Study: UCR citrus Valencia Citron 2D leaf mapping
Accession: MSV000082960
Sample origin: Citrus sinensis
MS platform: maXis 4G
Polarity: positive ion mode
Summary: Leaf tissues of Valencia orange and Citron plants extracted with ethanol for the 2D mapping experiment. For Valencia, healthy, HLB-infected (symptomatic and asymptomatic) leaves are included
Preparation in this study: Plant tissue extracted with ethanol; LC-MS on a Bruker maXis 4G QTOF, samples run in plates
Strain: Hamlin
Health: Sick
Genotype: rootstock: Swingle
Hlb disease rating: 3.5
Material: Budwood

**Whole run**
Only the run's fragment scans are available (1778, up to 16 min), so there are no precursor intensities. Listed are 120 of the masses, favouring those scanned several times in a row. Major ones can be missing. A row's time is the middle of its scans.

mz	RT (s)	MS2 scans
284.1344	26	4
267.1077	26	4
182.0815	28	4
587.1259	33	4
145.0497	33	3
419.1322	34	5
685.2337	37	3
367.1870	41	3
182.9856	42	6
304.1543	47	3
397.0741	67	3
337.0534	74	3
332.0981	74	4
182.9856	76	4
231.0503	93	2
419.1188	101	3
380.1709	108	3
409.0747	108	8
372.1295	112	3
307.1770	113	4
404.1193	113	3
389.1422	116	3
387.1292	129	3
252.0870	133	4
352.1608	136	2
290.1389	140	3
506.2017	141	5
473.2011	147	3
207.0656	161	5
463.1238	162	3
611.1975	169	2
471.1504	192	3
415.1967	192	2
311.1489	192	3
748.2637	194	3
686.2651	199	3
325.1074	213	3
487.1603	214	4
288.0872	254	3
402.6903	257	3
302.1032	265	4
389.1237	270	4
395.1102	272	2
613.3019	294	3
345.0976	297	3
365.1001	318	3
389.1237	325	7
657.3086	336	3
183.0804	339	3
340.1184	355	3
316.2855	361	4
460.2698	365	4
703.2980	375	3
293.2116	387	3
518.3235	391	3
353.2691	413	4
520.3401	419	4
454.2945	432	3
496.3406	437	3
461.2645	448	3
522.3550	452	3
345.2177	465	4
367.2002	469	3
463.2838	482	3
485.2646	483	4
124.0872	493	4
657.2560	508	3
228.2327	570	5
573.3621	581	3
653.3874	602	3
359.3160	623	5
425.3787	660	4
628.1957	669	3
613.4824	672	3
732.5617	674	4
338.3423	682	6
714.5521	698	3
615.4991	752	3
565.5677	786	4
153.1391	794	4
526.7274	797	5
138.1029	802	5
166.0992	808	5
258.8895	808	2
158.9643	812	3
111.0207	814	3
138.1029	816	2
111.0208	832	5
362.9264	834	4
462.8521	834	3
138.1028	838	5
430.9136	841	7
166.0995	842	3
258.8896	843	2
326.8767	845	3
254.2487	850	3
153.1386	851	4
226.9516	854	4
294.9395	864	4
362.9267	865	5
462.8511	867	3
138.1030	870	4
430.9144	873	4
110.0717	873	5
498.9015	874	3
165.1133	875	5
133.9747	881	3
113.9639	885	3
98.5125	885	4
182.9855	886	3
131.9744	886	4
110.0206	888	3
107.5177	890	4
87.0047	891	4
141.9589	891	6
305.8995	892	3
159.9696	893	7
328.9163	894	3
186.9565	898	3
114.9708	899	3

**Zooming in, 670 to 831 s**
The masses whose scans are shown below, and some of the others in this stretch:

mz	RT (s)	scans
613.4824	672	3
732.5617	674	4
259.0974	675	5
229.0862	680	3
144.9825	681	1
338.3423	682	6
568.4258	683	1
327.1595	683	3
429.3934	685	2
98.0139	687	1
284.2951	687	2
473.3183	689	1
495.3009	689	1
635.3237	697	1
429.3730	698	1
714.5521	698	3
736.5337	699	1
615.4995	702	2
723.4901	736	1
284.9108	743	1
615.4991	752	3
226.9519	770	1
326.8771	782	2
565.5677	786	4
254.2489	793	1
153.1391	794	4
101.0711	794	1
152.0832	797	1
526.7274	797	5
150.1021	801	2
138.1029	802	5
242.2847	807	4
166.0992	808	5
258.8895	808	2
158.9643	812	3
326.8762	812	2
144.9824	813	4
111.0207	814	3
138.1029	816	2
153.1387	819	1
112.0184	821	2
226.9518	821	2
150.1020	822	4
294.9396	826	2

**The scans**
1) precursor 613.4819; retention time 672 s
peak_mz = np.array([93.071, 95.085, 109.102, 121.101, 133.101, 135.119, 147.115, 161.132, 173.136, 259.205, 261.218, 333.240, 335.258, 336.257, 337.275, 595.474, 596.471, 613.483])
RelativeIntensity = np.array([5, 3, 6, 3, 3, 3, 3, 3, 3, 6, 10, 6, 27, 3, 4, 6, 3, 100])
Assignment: Ion C39H65O5+, likely [M+H]+ of C39H64O5; structure open. Class: Glycerolipids.
Peaks:
- 93.071: C7H9+
- 95.085: C7H11+
- 109.102: C8H13+
- 121.101: C9H13+
- 133.101: C10H13+
- 147.115: C11H15+
- 161.132: C12H17+
- 259.205: C18H27O+
- 333.240: C21H33O3+
- 335.258: C21H35O3+
- 337.275: C21H37O3+
- 595.474: C39H63O4+ (H2O lost)
- 613.483: C39H65O5+ precursor

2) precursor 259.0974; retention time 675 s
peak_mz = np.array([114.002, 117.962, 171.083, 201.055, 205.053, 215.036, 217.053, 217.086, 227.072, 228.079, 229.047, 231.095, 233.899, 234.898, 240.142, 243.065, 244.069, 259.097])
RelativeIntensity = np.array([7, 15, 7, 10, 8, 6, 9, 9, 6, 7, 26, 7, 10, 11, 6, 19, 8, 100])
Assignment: Tentative composition C15H15O4+.

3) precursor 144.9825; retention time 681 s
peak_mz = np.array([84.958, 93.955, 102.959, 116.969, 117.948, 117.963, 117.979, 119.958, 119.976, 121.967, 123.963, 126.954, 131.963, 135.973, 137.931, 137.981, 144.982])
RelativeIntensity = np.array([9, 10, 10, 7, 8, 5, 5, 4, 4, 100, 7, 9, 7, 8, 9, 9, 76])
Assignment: Reads as inorganic or metal-containing ion. This scan alone may not settle the call.

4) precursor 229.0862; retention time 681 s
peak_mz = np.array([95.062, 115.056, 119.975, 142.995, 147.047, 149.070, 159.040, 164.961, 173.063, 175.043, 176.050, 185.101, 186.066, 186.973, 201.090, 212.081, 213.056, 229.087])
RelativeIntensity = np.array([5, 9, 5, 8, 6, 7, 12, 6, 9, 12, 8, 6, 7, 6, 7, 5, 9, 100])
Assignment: Tentative composition C14H13O3+.

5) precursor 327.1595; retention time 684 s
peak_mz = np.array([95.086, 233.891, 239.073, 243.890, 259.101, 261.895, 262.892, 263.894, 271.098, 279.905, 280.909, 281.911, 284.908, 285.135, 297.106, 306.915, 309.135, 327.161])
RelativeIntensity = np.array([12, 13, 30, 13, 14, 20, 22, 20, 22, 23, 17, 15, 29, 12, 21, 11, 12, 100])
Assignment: Tentative composition C20H23O4+. Some main peaks are unassigned, so the spectrum may be mixed.

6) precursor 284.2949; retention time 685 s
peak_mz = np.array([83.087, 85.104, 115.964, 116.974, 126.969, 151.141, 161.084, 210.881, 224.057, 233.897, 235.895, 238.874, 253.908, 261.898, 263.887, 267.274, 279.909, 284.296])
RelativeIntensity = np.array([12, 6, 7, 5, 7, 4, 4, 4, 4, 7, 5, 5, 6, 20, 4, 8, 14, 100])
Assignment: Tentative composition C18H38NO+.

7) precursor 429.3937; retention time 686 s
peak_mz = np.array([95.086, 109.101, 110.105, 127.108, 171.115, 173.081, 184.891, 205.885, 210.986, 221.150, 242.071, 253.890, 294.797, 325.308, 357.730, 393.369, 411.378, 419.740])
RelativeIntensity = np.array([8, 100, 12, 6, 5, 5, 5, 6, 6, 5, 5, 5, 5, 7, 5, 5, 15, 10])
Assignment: Tentative composition C26H53O4+.
Peaks:
- 95.086: C7H11+
- 109.101: C8H13+
- 325.308: C21H41O2+
- 393.369: C26H49O2+ (2 H2O lost)

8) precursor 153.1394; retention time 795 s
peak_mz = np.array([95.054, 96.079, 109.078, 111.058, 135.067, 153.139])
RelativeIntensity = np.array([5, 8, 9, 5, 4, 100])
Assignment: Tentative composition C9H17N2+.

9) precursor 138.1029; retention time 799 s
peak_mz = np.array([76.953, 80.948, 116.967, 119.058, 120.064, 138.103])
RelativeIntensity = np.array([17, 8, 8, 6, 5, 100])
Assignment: Tentative composition C7H12N3+.

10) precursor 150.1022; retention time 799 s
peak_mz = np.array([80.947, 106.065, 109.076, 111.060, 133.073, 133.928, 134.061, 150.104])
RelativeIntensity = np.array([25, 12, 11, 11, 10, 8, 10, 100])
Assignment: Tentative composition C8H12N3+.

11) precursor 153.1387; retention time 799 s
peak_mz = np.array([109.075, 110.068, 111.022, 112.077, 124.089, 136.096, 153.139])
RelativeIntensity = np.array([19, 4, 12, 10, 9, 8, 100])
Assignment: Tentative composition C9H17N2+.

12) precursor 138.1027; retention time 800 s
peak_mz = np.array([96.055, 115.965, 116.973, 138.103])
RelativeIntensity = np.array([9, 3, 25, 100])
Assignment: The ion is C7H12N3+.

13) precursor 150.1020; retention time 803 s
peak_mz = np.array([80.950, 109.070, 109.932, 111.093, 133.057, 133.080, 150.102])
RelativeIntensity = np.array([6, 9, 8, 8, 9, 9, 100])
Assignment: Tentative composition C8H12N3+. This scan alone may not settle the call.

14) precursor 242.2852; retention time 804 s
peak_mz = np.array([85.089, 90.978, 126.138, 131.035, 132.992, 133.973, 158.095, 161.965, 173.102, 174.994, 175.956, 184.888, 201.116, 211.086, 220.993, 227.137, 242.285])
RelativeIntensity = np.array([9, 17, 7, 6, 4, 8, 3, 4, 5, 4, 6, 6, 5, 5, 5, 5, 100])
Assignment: Tentative composition C16H36N+. This scan alone may not settle the call.

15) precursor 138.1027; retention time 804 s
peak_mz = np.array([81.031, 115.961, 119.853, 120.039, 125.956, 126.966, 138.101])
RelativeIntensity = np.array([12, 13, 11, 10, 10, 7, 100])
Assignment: Tentative composition C7H12N3+.

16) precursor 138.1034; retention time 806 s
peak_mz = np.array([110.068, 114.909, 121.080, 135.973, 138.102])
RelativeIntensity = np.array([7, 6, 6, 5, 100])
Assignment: The ion is C7H12N3+. This scan alone may not settle the call.

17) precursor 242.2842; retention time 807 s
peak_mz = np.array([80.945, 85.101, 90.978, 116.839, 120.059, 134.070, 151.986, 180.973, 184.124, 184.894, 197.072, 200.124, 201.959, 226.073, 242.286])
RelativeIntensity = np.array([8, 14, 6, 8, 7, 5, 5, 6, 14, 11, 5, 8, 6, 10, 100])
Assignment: Tentative composition C16H36N+.

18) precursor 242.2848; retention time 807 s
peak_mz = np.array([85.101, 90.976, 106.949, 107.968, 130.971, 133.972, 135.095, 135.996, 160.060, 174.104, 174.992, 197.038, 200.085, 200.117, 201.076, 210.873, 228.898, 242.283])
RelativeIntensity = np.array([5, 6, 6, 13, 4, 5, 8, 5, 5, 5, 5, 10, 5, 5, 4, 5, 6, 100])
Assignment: Tentative composition C16H36N+. This scan alone may not settle the call.

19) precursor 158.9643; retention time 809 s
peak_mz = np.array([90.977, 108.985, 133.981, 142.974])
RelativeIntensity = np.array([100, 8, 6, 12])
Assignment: Reads as salt cluster ion. This scan alone may not settle the call.

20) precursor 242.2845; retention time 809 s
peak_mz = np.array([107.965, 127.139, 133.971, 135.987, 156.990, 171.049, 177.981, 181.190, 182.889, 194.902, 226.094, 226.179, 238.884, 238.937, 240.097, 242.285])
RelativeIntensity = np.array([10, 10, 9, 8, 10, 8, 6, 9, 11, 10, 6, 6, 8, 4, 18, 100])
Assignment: Tentative composition C16H36N+.

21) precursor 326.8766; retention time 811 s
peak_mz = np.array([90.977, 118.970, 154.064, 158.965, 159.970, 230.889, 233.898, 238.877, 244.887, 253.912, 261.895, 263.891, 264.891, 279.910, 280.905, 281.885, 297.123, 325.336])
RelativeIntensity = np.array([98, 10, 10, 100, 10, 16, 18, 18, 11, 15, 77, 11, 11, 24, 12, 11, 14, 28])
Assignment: Reads as inorganic or metal-containing ion. This scan alone may not settle the call.

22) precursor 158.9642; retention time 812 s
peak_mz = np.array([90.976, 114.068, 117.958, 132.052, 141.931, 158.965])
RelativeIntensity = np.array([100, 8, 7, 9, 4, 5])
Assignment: Reads as salt cluster ion. This scan alone may not settle the call.

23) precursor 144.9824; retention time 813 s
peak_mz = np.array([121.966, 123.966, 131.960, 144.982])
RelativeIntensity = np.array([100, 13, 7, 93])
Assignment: Reads as inorganic or metal-containing ion.

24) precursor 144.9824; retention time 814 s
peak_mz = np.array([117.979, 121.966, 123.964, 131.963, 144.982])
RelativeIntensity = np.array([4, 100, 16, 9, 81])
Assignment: Reads as inorganic or metal-containing ion.

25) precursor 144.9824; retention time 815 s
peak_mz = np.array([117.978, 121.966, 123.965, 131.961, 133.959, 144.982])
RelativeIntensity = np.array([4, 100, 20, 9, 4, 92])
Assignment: Reads as inorganic or metal-containing ion.

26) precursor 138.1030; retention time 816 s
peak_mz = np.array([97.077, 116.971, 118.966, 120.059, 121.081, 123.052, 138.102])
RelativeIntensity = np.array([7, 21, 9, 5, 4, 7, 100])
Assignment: Tentative composition C7H12N3+. This scan alone may not settle the call.

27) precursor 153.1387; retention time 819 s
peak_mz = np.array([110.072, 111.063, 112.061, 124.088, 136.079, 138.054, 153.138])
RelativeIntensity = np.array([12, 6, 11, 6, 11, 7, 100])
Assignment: The ion is C9H17N2+. This scan alone may not settle the call.

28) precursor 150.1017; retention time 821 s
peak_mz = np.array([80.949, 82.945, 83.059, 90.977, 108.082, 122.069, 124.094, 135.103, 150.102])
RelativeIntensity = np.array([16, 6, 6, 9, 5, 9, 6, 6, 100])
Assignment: Tentative composition C8H12N3+. This scan alone may not settle the call.

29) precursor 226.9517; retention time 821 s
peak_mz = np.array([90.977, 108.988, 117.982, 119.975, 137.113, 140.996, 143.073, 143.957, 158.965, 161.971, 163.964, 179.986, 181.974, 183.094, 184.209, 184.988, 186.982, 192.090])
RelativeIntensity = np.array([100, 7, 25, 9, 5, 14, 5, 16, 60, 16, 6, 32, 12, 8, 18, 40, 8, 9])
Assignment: Reads as salt cluster ion. This scan alone may not settle the call.

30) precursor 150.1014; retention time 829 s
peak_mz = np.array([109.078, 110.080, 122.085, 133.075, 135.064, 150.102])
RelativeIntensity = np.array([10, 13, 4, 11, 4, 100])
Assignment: Tentative composition C8H12N3+. This scan alone may not settle the call.

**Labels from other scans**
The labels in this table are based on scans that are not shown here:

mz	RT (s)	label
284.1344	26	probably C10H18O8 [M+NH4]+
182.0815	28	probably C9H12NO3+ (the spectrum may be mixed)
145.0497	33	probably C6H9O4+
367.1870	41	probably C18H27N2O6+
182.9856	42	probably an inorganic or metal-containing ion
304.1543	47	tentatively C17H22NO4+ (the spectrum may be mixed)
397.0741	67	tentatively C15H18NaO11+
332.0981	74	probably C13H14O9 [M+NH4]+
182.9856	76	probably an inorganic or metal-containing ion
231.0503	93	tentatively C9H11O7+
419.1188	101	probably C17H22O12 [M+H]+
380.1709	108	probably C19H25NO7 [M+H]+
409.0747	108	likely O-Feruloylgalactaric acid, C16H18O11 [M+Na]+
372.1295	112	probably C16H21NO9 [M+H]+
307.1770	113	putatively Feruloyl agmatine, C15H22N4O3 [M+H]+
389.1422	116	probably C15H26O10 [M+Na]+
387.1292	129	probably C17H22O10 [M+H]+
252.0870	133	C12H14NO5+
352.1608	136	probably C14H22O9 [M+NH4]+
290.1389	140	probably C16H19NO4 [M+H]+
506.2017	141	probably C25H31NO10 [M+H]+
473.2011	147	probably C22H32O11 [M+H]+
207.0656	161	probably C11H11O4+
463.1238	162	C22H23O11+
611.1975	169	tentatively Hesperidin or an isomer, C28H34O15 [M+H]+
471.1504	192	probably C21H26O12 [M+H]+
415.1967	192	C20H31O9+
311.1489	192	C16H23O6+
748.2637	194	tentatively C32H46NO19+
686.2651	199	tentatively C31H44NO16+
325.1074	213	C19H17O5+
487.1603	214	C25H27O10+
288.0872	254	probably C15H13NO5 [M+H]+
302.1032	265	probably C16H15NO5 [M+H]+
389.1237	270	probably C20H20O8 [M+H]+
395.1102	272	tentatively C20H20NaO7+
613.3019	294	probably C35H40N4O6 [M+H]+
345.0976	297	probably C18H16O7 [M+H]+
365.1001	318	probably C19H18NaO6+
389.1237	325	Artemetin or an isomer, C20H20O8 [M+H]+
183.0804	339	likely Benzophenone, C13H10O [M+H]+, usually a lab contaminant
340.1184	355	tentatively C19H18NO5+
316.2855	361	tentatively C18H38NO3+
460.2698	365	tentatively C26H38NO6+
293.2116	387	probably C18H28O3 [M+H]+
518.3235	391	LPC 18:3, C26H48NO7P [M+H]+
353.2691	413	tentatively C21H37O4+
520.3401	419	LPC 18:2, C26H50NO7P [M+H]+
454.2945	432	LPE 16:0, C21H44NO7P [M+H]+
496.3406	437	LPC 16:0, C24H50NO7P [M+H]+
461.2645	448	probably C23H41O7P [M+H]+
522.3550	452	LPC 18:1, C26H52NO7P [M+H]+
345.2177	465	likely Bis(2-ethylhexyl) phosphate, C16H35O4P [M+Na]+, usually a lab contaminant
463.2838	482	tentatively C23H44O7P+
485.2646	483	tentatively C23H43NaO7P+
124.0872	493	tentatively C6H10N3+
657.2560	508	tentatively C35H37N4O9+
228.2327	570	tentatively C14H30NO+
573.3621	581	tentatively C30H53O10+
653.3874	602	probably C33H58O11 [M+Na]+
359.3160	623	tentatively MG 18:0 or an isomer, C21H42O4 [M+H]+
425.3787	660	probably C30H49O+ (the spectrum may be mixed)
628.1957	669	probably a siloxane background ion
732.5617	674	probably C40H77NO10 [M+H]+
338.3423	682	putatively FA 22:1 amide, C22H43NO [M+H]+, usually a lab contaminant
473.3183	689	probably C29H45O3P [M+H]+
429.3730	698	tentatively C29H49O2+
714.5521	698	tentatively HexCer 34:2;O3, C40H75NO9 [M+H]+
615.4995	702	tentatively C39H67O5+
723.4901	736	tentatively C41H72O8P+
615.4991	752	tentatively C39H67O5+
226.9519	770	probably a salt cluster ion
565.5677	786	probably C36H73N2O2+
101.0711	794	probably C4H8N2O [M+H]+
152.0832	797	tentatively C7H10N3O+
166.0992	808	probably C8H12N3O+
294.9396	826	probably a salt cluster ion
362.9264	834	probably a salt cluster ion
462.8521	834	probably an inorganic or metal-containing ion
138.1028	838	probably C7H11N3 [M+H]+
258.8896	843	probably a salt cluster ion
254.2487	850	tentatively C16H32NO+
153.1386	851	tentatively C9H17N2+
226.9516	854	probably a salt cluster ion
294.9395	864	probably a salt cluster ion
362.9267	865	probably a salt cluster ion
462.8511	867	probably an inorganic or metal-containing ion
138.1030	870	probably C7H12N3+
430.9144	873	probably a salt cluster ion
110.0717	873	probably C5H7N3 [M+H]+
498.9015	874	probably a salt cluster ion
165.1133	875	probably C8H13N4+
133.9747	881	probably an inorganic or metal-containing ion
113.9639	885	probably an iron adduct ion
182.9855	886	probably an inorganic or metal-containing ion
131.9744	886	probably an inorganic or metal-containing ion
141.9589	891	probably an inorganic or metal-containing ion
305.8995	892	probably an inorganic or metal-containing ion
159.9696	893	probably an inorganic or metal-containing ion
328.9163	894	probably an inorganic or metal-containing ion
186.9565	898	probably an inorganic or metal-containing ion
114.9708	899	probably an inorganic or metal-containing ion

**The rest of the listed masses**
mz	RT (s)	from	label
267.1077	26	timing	probably [M+H]+ of the molecule that gives 284.1344 (C10H18O8)
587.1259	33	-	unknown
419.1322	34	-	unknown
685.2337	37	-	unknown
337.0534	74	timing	probably [M+Na]+ of the molecule that gives 332.0981 (C13H14O9)
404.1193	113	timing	probably [M+NH4]+ of the molecule that gives 409.0747 (likely O-Feruloylgalactaric acid)
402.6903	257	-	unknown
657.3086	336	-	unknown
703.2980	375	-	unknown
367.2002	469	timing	probably [M+2Na-H]+ of the molecule that gives 345.2177 (likely Bis(2-ethylhexyl) phosphate), usually a lab contaminant
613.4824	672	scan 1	probably C39H64O5 [M+H]+
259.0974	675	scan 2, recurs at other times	tentatively C15H15O4+ (perhaps background, or a peak's tail)
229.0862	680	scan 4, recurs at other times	tentatively C14H13O3+ (perhaps background, or a peak's tail)
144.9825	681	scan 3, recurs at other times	probably an inorganic or metal-containing ion (perhaps background, or a peak's tail)
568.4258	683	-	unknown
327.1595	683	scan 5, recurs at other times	tentatively C20H23O4+ (the spectrum may be mixed) (perhaps background, or a peak's tail)
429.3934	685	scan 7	tentatively C26H53O4+
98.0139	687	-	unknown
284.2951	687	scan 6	tentatively C18H38NO+
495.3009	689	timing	probably [M+Na]+ of the molecule that gives 473.3183 (C29H45O3P)
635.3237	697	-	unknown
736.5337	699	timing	probably [M+Na]+ of the molecule that gives 714.5521 (tentatively HexCer 34:2;O3)
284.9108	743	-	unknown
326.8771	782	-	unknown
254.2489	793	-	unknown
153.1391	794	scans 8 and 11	tentatively C9H17N2+
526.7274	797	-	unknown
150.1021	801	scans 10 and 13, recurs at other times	tentatively C8H12N3+ (perhaps background, or a peak's tail)
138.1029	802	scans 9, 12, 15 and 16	tentatively C7H12N3+
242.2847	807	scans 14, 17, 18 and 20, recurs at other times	tentatively C16H36N+ (perhaps background, or a peak's tail)
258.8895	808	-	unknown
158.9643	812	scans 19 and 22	probably a salt cluster ion
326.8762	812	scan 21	probably an inorganic or metal-containing ion
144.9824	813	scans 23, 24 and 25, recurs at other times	probably an inorganic or metal-containing ion (perhaps background, or a peak's tail)
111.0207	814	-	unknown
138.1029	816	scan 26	tentatively C7H12N3+
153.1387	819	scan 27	probably C9H17N2+
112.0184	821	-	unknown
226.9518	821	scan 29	probably a salt cluster ion
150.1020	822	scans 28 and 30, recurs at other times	tentatively C8H12N3+ (perhaps background, or a peak's tail)
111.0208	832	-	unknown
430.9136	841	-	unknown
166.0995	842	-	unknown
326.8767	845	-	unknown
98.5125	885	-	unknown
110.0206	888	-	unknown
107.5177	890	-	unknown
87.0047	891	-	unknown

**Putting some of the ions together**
- At 26 s, 2 masses probably come from one molecule, C10H18O8: 284.1344 [M+NH4]+ and 267.1077 [M+H]+.
- At 74 s, 2 masses probably come from one molecule, C13H14O9: 332.0981 [M+NH4]+ and 337.0534 [M+Na]+.
- At 108 s, 2 masses probably come from one molecule, likely O-Feruloylgalactaric acid (C16H18O11): 409.0747 [M+Na]+ and 404.1193 [M+NH4]+.
- At 465 s, 2 masses probably come from one molecule, likely Bis(2-ethylhexyl) phosphate (C16H35O4P), usually a lab contaminant: 345.2177 [M+Na]+ and 367.2002 [M+2Na-H]+.
- At 689 s, 2 masses probably come from one molecule, C29H45O3P: 473.3183 [M+H]+ and 495.3009 [M+Na]+.
- At 698 s, 2 masses probably come from one molecule, tentatively HexCer 34:2;O3 (C40H75NO9): 714.5521 [M+H]+ and 736.5337 [M+Na]+.